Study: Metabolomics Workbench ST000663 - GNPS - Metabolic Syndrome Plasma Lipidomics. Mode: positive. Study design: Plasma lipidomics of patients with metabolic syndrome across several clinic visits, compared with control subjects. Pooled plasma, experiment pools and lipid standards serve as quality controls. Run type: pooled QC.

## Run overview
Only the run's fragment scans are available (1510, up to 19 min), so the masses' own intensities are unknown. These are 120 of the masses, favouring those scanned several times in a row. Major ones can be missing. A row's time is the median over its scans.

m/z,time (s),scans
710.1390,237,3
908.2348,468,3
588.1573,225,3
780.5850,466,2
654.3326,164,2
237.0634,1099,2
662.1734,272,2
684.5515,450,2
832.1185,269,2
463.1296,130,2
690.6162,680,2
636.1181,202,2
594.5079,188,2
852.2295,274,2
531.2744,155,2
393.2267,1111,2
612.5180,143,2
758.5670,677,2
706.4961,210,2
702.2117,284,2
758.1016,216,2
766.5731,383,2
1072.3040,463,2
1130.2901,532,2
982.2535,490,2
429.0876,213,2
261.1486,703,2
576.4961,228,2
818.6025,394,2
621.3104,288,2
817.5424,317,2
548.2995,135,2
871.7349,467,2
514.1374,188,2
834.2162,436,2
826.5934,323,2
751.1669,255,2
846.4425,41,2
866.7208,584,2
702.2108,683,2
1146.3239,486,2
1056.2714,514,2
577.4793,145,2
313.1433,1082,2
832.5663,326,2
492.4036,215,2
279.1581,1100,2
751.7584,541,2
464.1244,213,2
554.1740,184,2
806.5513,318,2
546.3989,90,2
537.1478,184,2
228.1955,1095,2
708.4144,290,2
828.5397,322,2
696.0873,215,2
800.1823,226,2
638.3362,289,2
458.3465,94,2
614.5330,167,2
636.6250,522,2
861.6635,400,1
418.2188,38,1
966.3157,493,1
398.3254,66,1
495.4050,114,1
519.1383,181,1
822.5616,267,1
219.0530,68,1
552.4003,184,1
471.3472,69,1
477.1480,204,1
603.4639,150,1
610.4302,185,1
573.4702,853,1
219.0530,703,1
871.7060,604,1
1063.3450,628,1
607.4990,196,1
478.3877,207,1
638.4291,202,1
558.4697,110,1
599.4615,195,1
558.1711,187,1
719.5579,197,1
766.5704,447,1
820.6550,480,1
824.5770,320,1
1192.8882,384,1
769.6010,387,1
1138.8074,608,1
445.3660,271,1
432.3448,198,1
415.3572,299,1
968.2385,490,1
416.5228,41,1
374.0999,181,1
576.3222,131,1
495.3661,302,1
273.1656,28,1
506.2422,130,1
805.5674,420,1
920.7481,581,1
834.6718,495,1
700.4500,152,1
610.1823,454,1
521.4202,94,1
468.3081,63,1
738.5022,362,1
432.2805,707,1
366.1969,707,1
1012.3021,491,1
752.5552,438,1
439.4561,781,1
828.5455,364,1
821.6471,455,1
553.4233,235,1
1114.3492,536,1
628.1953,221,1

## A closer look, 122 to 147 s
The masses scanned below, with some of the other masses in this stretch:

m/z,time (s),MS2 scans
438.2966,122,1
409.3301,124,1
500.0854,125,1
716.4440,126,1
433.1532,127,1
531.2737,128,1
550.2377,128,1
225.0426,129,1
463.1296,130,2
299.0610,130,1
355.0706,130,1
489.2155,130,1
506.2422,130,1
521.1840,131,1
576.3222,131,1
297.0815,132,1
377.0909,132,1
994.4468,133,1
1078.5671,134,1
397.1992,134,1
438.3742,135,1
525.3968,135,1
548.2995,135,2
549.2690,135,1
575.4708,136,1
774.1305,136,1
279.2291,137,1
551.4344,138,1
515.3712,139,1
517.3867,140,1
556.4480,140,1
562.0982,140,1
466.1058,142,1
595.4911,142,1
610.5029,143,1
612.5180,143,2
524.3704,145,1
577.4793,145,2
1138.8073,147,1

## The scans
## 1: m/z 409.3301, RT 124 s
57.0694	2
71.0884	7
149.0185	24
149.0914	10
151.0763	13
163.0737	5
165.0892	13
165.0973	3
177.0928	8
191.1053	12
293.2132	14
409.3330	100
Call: Tentative composition C25H45O4+. A better scan would help confirm this.

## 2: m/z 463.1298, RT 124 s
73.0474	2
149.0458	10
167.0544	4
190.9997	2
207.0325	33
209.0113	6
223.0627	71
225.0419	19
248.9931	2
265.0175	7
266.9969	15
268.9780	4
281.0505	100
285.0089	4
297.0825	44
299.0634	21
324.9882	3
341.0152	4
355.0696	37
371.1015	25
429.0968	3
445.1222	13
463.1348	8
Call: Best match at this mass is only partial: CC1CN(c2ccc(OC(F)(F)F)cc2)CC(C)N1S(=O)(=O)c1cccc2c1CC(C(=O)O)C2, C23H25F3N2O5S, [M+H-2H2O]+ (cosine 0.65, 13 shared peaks). Losses from the precursor: H2O to 445.1222.

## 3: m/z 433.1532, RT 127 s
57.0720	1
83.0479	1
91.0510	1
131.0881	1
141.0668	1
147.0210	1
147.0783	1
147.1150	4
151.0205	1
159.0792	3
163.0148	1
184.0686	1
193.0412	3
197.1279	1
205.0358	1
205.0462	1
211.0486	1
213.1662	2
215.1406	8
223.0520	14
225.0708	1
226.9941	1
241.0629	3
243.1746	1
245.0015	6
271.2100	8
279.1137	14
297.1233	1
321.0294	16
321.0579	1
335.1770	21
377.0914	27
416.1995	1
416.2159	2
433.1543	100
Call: Losses from the precursor: C4H8 to 377.0914, H3PO4 to 335.1770.

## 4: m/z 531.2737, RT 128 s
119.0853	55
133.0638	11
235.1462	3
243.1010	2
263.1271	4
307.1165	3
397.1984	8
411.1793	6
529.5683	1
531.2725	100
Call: Tentative composition C33H39O6+. Another ion of the same compound would help confirm this. (p = 0.83).
Peak assignments: 119.0853: C9H11+; 133.0638: C9H9O+; 263.1271: C15H19O4+; 307.1165: C16H19O6+; 397.1984: C24H29O5+ (C9H10O lost); 411.1793: C24H27O6+ (C9H12 lost); 531.2725: C33H39O6+ precursor

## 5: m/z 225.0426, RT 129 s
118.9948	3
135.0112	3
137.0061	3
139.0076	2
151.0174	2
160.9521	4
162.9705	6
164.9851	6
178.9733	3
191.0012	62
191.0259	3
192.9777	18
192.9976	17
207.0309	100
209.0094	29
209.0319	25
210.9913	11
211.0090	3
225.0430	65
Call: Reads as siloxane background ion. (p = 0.95)

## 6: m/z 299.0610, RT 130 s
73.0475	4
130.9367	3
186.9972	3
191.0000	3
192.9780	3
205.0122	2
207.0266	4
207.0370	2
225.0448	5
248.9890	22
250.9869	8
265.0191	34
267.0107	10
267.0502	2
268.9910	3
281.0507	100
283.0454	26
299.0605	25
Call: Reads as siloxane background ion. (p = 0.95)

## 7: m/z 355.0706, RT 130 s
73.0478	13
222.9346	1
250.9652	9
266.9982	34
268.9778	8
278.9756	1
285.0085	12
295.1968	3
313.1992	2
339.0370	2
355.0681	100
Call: Reads as siloxane background ion. (p = 0.95)

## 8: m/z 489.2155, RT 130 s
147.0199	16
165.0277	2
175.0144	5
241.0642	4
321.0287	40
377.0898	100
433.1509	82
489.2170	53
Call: Tentative composition C23H39O7P2+. Another ion of the same compound would help confirm this. (p = 0.80).
Peak assignments: 147.0199: C5H8O3P+; 175.0144: C6H8O4P+; 321.0287: C11H15O7P2+ (C12H24 lost); 377.0898: C15H23O7P2+ (C8H16 lost); 433.1509: C19H31O7P2+ (C4H8 lost); 489.2170: C23H39O7P2+ precursor

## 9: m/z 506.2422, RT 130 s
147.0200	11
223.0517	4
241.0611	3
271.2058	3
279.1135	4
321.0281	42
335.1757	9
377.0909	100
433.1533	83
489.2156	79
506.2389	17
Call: Likely formula C23H38O7P2 ([M+NH4]+, ion C23H42NO7P2+). (p = 0.81).
Possible structures for C23H38O7P2 [M+NH4]+ (probability): CC(C)(C)c1cc(C(C)(C)C)c(OP2OCC3(CO2)COP(=O)(O)OC3)c(C(C)(C)C)c1 (in silico), p=0.18; none of these, p=0.82
Peak assignments: 147.0200: C5H8O3P+; 321.0281: C11H15O7P2+ (C12H27N lost); 377.0909: C15H23O7P2+ (C8H19N lost); 433.1533: C19H31O7P2+ (C4H11N lost); 489.2156: C23H39O7P2+ (NH3 lost); 506.2389: C23H42NO7P2+ precursor

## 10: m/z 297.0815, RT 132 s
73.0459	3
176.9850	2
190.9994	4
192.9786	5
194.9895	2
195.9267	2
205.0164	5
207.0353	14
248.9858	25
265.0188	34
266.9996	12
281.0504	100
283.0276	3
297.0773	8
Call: Reads as siloxane background ion. (p = 0.95)

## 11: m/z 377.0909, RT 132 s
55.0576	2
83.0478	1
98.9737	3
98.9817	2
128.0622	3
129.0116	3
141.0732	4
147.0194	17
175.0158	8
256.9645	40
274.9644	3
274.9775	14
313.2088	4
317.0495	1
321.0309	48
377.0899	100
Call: Likely iron adduct ion: FeC17H23NO5+. (p = 0.82)

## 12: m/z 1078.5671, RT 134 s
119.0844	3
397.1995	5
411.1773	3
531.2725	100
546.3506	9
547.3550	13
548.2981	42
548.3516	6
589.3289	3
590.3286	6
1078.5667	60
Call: Tentative composition C66H80NO12+. Another ion of the same compound would help confirm this. Much of the strong signal is not assigned to this ion.

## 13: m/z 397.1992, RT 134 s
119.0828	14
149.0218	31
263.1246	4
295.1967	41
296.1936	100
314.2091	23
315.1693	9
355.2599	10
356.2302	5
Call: Tentative composition C24H29O5+. The call may need more than this one scan. Much of the strong signal is not assigned to this ion.

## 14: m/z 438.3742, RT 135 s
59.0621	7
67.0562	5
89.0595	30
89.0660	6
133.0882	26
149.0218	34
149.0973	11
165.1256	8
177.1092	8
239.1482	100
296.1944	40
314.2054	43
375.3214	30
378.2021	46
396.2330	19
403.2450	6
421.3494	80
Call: Ion formula C23H52NO6+; adduct and structure open. (p = 0.98). Likely class: Organooxygen compounds.
Peak assignments: 239.1482: C10H23O6+ (C13H29N lost); 421.3494: C23H49O6+ (NH3 lost)

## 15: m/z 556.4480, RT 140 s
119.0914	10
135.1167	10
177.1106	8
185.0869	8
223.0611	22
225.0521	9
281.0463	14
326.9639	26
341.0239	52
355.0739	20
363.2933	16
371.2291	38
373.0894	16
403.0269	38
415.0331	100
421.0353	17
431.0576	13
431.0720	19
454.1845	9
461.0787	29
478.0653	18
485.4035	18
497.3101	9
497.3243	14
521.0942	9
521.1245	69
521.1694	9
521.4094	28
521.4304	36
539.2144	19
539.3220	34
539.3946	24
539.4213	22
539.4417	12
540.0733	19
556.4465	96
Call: Losses from the precursor: NH3 to 539.4213. Fragments with one fitting formula: 135.1167 C10H15+.

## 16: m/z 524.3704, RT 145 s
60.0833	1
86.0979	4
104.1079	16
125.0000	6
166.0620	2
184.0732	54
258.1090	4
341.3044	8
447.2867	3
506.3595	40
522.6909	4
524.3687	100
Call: [M+H]+ of LPC 18:0, C26H54NO7P (rule-based lipid annotation).
Peak assignments: 104.1079: C5H14NO+; 125.0000: C2H6O4P+; 184.0732: C5H15NO4P+; 258.1090: C8H21NO6P+; 341.3044: C21H41O3+ (C5H14NO4P lost); 447.2867: C23H44O6P+; 506.3595: C26H53NO6P+ (H2O lost); 524.3687: C26H55NO7P+ precursor

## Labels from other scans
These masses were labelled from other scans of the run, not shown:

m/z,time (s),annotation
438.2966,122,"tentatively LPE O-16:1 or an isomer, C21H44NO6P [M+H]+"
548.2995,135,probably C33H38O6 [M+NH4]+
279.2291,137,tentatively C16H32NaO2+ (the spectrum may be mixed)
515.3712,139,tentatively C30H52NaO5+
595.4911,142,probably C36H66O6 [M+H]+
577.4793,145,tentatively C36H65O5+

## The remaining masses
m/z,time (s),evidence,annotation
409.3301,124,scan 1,tentatively C25H45O4+
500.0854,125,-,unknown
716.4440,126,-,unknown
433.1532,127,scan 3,unknown
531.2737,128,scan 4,tentatively C33H39O6+
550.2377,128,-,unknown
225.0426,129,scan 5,probably a siloxane background ion
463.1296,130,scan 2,unknown
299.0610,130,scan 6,probably a siloxane background ion
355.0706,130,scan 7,probably a siloxane background ion
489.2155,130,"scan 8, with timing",probably [M+H]+ of the molecule that gives 506.2422 (C23H38O7P2)
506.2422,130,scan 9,probably C23H38O7P2 [M+NH4]+
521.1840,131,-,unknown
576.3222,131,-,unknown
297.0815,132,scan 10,probably a siloxane background ion
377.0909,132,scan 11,probably an iron adduct ion
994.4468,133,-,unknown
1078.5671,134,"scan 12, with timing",probably [2M+NH4]+ of the molecule that gives 548.2995 (C33H38O6)
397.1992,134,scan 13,tentatively C24H29O5+ (the spectrum may be mixed)
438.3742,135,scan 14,C23H52NO6+
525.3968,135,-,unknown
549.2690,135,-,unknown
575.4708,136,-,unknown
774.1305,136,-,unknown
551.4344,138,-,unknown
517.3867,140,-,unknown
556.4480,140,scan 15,unknown
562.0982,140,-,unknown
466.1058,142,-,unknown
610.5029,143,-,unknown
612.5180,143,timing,probably [M+NH4]+ of the molecule that gives 595.4911 (C36H66O6)
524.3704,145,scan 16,"LPC 18:0, C26H54NO7P [M+H]+"
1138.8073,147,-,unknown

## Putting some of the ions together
- At 130 s, 2 masses probably come from one molecule, C23H38O7P2: 506.2422 [M+NH4]+ and 489.2155 [M+H]+.
- At 135 s, 2 masses probably come from one molecule, C33H38O6: 548.2995 [M+NH4]+ and 1078.5671 [2M+NH4]+.
- At 142 s, 2 masses probably come from one molecule, C36H66O6: 595.4911 [M+H]+ and 612.5180 [M+NH4]+.